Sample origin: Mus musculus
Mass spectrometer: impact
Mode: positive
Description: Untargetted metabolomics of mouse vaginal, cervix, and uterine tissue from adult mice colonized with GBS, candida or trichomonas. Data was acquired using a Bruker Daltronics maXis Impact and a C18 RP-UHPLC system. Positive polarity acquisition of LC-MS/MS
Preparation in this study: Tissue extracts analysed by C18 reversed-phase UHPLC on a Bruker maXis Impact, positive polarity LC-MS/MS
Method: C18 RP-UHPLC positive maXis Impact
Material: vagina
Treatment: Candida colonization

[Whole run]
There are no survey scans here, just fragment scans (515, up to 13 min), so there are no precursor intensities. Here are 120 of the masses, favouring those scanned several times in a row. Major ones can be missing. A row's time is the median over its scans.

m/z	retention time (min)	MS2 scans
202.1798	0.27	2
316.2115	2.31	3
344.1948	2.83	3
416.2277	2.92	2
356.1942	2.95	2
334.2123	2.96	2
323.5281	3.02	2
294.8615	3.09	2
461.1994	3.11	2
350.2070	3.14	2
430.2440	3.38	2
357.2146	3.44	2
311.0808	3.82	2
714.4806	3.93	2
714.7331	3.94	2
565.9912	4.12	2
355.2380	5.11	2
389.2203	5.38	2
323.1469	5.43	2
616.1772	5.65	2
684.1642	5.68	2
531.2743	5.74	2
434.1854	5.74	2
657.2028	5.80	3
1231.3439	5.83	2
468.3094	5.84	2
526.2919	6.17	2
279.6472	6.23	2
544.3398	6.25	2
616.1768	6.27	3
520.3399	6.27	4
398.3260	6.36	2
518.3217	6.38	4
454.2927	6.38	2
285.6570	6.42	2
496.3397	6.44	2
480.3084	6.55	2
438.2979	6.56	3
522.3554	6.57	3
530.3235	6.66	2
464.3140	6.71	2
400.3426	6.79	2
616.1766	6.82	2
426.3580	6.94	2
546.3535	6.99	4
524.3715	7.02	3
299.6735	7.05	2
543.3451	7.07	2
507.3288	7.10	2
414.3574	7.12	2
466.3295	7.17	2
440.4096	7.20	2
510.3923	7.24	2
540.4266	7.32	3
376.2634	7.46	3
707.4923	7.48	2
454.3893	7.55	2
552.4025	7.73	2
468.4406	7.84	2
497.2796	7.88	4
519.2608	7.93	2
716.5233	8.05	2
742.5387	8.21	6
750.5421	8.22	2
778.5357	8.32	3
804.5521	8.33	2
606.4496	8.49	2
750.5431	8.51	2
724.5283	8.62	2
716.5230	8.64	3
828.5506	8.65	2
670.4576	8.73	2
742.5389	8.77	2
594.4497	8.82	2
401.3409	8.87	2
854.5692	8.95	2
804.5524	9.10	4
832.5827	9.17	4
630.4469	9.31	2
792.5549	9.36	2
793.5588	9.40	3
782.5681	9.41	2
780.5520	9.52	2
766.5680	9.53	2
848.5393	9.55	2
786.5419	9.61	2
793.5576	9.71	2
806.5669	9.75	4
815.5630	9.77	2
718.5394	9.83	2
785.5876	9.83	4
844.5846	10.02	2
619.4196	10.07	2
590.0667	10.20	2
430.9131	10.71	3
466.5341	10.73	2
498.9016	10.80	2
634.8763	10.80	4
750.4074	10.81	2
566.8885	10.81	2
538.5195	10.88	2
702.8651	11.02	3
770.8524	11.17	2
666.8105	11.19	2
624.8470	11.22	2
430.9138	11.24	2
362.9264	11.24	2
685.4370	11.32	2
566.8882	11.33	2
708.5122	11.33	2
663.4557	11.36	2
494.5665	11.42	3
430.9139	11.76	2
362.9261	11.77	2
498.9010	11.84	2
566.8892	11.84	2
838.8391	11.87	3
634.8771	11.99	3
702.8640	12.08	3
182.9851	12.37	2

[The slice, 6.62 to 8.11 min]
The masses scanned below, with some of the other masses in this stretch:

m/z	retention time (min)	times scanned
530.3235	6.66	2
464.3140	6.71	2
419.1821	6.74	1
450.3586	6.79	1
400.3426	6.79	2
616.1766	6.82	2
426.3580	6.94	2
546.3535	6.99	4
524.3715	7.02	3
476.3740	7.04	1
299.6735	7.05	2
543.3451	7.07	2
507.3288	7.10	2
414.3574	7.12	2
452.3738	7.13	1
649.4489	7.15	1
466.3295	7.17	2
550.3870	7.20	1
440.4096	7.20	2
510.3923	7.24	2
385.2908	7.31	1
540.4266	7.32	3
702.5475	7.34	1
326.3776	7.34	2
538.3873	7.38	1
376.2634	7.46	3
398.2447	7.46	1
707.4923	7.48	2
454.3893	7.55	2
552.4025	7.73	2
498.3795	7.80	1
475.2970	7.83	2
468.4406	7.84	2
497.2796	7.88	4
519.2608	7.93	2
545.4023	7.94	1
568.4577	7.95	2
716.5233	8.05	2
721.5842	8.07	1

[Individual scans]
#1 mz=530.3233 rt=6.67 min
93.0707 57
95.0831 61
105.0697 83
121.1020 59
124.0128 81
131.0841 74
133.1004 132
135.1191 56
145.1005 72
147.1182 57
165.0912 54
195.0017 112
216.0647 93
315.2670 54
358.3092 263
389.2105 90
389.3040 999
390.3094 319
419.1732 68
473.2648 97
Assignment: [M+H]+ of LPE 22:4, C27H48NO7P (rule-based lipid annotation). Double-bond position and branching are not determined.
Fragment ions: 93.0707 = C7H9+; 105.0697 = C8H9+; 133.1004 = C10H13+; 145.1005 = C11H13+; 165.0912 = C10H13O2+; 216.0647 = C12H10NO3+; 315.2670 = C22H35O+; 358.3092 = C24H40NO+; 389.3040 = C25H41O3+; 473.2648 = C24H42O7P+

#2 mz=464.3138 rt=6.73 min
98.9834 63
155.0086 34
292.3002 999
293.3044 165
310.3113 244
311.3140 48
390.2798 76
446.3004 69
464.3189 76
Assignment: C23H47NO6P+; most likely C23H46NO6P as [M+H]+. No structure assigned.
Possible structures for C23H46NO6P [M+H]+ (probability): CCCCCC=CCC=CCCCCCCCCNCCOP(=O)(O)OCC(O)CO (in silico): 14%; none of these: 86%
Fragment ions: 98.9834 = H4O4P+; 292.3002 = C20H38N+; 310.3113 = C20H40NO+; 446.3004 = C23H45NO5P+

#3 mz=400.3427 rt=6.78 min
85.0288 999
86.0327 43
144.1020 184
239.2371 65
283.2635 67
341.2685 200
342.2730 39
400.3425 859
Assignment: The ion is C23H46NO4+.
Fragment ions: 85.0288 = C4H5O2+; 144.1020 = C7H14NO2+; 239.2371 = C16H31O+; 283.2635 = C18H35O2+; 341.2685 = C20H37O4+; 400.3425 = precursor

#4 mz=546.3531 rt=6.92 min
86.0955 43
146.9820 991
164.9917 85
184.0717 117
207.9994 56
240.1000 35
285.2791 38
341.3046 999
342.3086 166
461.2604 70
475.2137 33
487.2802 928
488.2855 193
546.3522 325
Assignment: C26H54NO7P, [M+Na]+: LPC 18:0 or an isomer (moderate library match).
Fragment ions: 146.9820 = C2H5NaO4P+; 341.3046 = C21H41O3+; 487.2802 = C23H45NaO7P+; 546.3522 = precursor

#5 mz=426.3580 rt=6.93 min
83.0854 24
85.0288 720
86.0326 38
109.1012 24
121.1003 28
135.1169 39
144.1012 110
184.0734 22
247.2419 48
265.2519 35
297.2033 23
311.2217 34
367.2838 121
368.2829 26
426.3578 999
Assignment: Lipid CAR 18:1 (C25H47NO4, [M+H]+), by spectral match. Double-bond position and branching are not determined.
Fragment ions: 85.0288 = C4H5O2+; 109.1012 = C8H13+; 135.1169 = C10H15+; 144.1012 = C7H14NO2+; 247.2419 = C18H31+; 265.2519 = C18H33O+; 311.2217 = C18H31O4+; 367.2838 = C22H39O4+; 426.3578 = precursor

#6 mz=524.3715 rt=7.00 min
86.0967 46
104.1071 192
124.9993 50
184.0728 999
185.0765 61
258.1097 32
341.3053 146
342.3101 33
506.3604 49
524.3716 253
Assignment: Comes out with scan 4, and together they fit one molecule, C26H54NO7P, as [M+Na]+ there and [M+H]+ here. [M+H]+ of LPC 18:0, C26H54NO7P (rule-based lipid annotation).
Fragment ions: 86.0967 = C5H12N+; 104.1071 = C5H14NO+; 124.9993 = C2H6O4P+; 341.3053 = C21H41O3+; 506.3604 = C26H53NO6P+; 524.3716 = precursor

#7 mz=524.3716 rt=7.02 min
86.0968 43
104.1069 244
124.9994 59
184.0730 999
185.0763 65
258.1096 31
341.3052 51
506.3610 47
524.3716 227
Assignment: Comes out with scan 4, and the two masses fit one molecule, C26H54NO7P, as [M+Na]+ there and [M+H]+ here. Lipid: LPC 18:0 (C26H54NO7P, [M+H]+).
Fragment ions: 86.0968 = C5H12N+; 104.1069 = C5H14NO+; 124.9994 = C2H6O4P+; 341.3052 = C21H41O3+; 506.3610 = C26H53NO6P+; 524.3716 = precursor

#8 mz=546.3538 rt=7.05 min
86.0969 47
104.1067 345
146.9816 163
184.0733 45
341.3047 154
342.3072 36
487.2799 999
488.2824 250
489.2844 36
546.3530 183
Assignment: Comes out with scan 6, and together they fit one molecule, C26H54NO7P, as [M+H]+ there and [M+Na]+ here. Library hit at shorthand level: LPC 18:0 | C26H54NO7P | [M+Na]+.
Fragment ions: 86.0969 = C5H12N+; 104.1067 = C5H14NO+; 146.9816 = C2H5NaO4P+; 341.3047 = C21H41O3+; 487.2799 = C23H45NaO7P+; 546.3530 = precursor

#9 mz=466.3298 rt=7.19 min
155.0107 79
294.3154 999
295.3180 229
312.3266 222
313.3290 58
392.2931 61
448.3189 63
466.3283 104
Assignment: C23H49NO6P+; most likely C23H48NO6P as [M+H]+. No structure assigned.
Possible structures for C23H48NO6P [M+H]+ (probability): CCCCCCCCC=CCCCCCCCCNCCOP(=O)(O)OCC(O)CO (in silico): 9%; none of these: 91%
Fragment ions: 155.0107 = C3H8O5P+; 294.3154 = C20H40N+; 312.3266 = C20H42NO+; 392.2931 = C20H43NO4P+; 448.3189 = C23H47NO5P+; 466.3283 = precursor

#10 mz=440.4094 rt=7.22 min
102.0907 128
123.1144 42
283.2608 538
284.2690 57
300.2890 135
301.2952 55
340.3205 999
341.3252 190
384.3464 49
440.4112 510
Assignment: C27H54NO3+; most likely C27H53NO3 as [M+H]+. No structure assigned.
Possible structures for C27H53NO3 [M+H]+ (probability): CCCCCCCCCCCCCCCC(=O)OCCN1C(C)(C)CC(O)CC1(C)C (in silico): 20%; none of these: 80%
Fragment ions: 102.0907 = C5H12NO+; 300.2890 = C18H38NO2+; 340.3205 = C21H42NO2+; 384.3464 = C23H46NO3+; 440.4112 = precursor

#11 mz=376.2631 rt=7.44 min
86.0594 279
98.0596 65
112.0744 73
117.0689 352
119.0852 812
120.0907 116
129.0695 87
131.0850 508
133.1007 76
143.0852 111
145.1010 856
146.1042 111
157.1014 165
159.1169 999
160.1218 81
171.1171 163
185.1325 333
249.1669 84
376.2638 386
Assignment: C26H34NO+; most likely C26H33NO as [M+H]+. No structure assigned.
Fragment ions: 86.0594 = C4H8NO+; 98.0596 = C5H8NO+; 117.0689 = C9H9+; 119.0852 = C9H11+; 129.0695 = C10H9+; 131.0850 = C10H11+; 133.1007 = C10H13+; 143.0852 = C11H11+; 145.1010 = C11H13+; 157.1014 = C12H13+; 159.1169 = C12H15+; 171.1171 = C13H15+; 185.1325 = C14H17+; 376.2638 = precursor

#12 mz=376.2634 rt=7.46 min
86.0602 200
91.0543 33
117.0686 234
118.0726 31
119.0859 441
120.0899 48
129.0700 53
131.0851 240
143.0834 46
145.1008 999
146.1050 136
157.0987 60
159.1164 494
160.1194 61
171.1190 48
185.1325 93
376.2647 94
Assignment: Tentative composition C26H34NO+.
Fragment ions: 86.0602 = C4H8NO+; 119.0859 = C9H11+; 129.0700 = C10H9+; 131.0851 = C10H11+; 145.1008 = C11H13+; 159.1164 = C12H15+; 185.1325 = C14H17+; 376.2647 = precursor

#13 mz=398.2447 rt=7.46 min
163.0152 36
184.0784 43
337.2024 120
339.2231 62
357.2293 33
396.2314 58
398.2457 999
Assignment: Elutes with scan 11, and together they fit one molecule, C26H33NO, as [M+H]+ there and [M+Na]+ here. That would make the ion C26H33NNaO+.

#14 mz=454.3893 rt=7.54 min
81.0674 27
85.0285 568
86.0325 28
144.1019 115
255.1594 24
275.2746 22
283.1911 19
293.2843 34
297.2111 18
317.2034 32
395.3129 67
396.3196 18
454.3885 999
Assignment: Fragments are those of a acylcarnitine. Mass fits CAR 20:1, C27H51NO4, as [M+H]+. Double-bond position and branching are not determined.
Fragment ions: 85.0285 = C4H5O2+; 144.1019 = C7H14NO2+; 255.1594 = C14H23O4+; 293.2843 = C20H37O+; 454.3885 = precursor

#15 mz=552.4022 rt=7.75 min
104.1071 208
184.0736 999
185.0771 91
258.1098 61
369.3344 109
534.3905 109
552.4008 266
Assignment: [M+H]+ of LPC 20:0, C28H58NO7P (rule-based lipid annotation).
Fragment ions: 104.1071 = C5H14NO+; 258.1098 = C8H21NO6P+; 369.3344 = C23H45O3+; 534.3905 = C28H57NO6P+; 552.4008 = precursor

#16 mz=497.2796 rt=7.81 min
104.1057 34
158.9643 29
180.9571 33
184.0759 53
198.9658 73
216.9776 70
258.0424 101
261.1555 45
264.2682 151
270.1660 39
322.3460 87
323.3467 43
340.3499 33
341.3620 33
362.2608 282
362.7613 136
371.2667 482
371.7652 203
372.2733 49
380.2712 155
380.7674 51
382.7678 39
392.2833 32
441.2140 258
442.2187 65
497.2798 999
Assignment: Tentatively Cc1c(C)c(S(=O)(=O)NC(N)=NCCCC(N)C(=O)OC(C)(C)C)c(C)c2c1OC(C)(C)CC2 (C24H40N4O5S, [M+H]+). This scan alone may not settle the call.
Possible structures for C24H40N4O5S [M+H]+ (probability): Cc1c(C)c(S(=O)(=O)NC(N)=NCCCC(N)C(=O)OC(C)(C)C)c(C)c2c1OC(C)(C)CC2: 53%; none of these: 47%
Fragment ions: 216.9776 = C5H3N3O5S+•; 258.0424 = C10H12NO5S+; 261.1555 = C10H21N4O4+; 264.2682 = C18H34N+; 362.2608 = C21H36N3S+; 372.2733 = C20H38NO5+; 380.2712 = C21H38N3OS+; 441.2140 = C20H33N4O5S+; 497.2798 = precursor

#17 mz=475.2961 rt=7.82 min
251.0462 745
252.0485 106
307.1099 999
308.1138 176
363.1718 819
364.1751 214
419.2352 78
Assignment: C28H44O4P+; most likely C28H43O4P as [M+H]+. No structure assigned.
Fragment ions: 251.0462 = C12H12O4P+; 307.1099 = C16H20O4P+; 363.1718 = C20H28O4P+; 419.2352 = C24H36O4P+

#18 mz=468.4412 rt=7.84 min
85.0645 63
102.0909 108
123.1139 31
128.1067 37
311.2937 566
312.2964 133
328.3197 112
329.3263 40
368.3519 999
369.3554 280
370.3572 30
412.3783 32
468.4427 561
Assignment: [M+H]+ of C29H57NO3; a weak lead is CCCCCCCCCCCCCCCCCC(=O)OCCN1C(C)(C)CC(O)CC1(C)C or something close to it.
Fragment ions: 85.0645 = C5H9O+; 102.0909 = C5H12NO+; 311.2937 = C20H39O2+; 328.3197 = C20H42NO2+; 368.3519 = C23H46NO2+; 468.4427 = precursor

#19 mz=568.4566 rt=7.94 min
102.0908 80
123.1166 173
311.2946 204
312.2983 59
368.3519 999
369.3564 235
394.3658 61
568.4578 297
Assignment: C33H62NO6+; most likely C33H61NO6 as [M+H]+. No structure assigned.
Possible structures for C33H61NO6 [M+H]+ (probability): CCCCCCCCCCCCCCCCCC(=O)OCCN1C(C)(C)CC(OC(=O)CCC(=O)O)CC1(C)C (in silico): 21%; none of these: 79%
Fragment ions: 102.0908 = C5H12NO+; 123.1166 = C9H15+; 311.2946 = C20H39O2+; 368.3519 = C23H46NO2+; 394.3658 = C25H48NO2+; 568.4578 = precursor

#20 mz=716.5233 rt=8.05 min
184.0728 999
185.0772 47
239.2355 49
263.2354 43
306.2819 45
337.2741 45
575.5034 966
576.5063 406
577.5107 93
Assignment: The ion is C39H75NO8P+.
Fragment ions: 239.2355 = C16H31O+; 263.2354 = C18H31O+; 337.2741 = C21H37O3+; 575.5034 = C37H67O4+

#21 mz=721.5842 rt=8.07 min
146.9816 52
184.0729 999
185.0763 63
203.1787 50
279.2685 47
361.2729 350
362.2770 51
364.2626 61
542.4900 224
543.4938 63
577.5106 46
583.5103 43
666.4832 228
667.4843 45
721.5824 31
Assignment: A weak lead: PC O-31:1, C39H78NO7P, [M+NH4]+.
Fragment ions: 203.1787 = C15H23+; 279.2685 = C19H35O+; 361.2729 = C23H37O3+; 364.2626 = C25H34NO+; 721.5824 = precursor

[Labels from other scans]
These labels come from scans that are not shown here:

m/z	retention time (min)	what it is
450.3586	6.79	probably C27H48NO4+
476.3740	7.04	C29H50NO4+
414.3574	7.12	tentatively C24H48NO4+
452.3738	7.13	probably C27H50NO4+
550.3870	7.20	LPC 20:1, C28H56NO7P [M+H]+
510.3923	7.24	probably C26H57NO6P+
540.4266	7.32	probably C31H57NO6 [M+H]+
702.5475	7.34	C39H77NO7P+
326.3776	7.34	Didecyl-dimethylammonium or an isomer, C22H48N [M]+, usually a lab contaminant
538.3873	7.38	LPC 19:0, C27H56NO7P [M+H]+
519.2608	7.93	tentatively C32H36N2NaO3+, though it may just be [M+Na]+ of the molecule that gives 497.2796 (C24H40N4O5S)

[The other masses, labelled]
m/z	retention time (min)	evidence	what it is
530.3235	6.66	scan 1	LPE 22:4, C27H48NO7P [M+H]+
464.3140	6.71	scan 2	probably C23H46NO6P [M+H]+
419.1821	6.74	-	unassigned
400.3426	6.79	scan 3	C23H46NO4+
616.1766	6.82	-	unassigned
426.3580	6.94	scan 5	putatively CAR 18:1, C25H47NO4 [M+H]+
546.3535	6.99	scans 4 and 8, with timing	probably [M+Na]+ of the molecule that gives 524.3715 (LPC 18:0)
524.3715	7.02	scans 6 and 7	LPC 18:0, C26H54NO7P [M+H]+
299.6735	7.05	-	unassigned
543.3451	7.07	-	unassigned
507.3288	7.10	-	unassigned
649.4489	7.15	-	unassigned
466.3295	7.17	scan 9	probably C23H48NO6P [M+H]+
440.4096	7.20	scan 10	probably C27H53NO3 [M+H]+
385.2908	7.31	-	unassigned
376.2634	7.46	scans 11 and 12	probably C26H33NO [M+H]+
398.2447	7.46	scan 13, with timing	probably [M+Na]+ of the molecule that gives 376.2634 (C26H33NO)
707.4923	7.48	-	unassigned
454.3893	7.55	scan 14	CAR 20:1, C27H51NO4 [M+H]+
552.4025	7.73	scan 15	LPC 20:0, C28H58NO7P [M+H]+
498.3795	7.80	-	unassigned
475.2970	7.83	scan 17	probably C28H43O4P [M+H]+
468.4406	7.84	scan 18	tentatively CCCCCCCCCCCCCCCCCC(=O)OCCN1C(C)(C)CC(O)CC1(C)C or an isomer, C29H57NO3 [M+H]+, usually a lab contaminant
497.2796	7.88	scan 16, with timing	tentatively Cc1c(C)c(S(=O)(=O)NC(N)=NCCCC(N)C(=O)OC(C)(C)C)c(C)c2c1OC(C)(C)CC2, C24H40N4O5S [M+H]+, though it may just be [M+Na]+ of the molecule that gives 475.2970 (C28H43O4P)
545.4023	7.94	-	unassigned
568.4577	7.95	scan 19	probably C33H61NO6 [M+H]+
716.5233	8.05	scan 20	C39H75NO8P+
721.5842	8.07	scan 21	tentatively PC O-31:1, C39H78NO7P [M+NH4]+

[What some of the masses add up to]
- At 7.02 min, 2 masses probably come from one molecule, LPC 18:0 (C26H54NO7P): 524.3715 [M+H]+ and 546.3535 [M+Na]+.
- At 7.46 min, 2 masses probably come from one molecule, C26H33NO: 376.2634 [M+H]+ and 398.2447 [M+Na]+.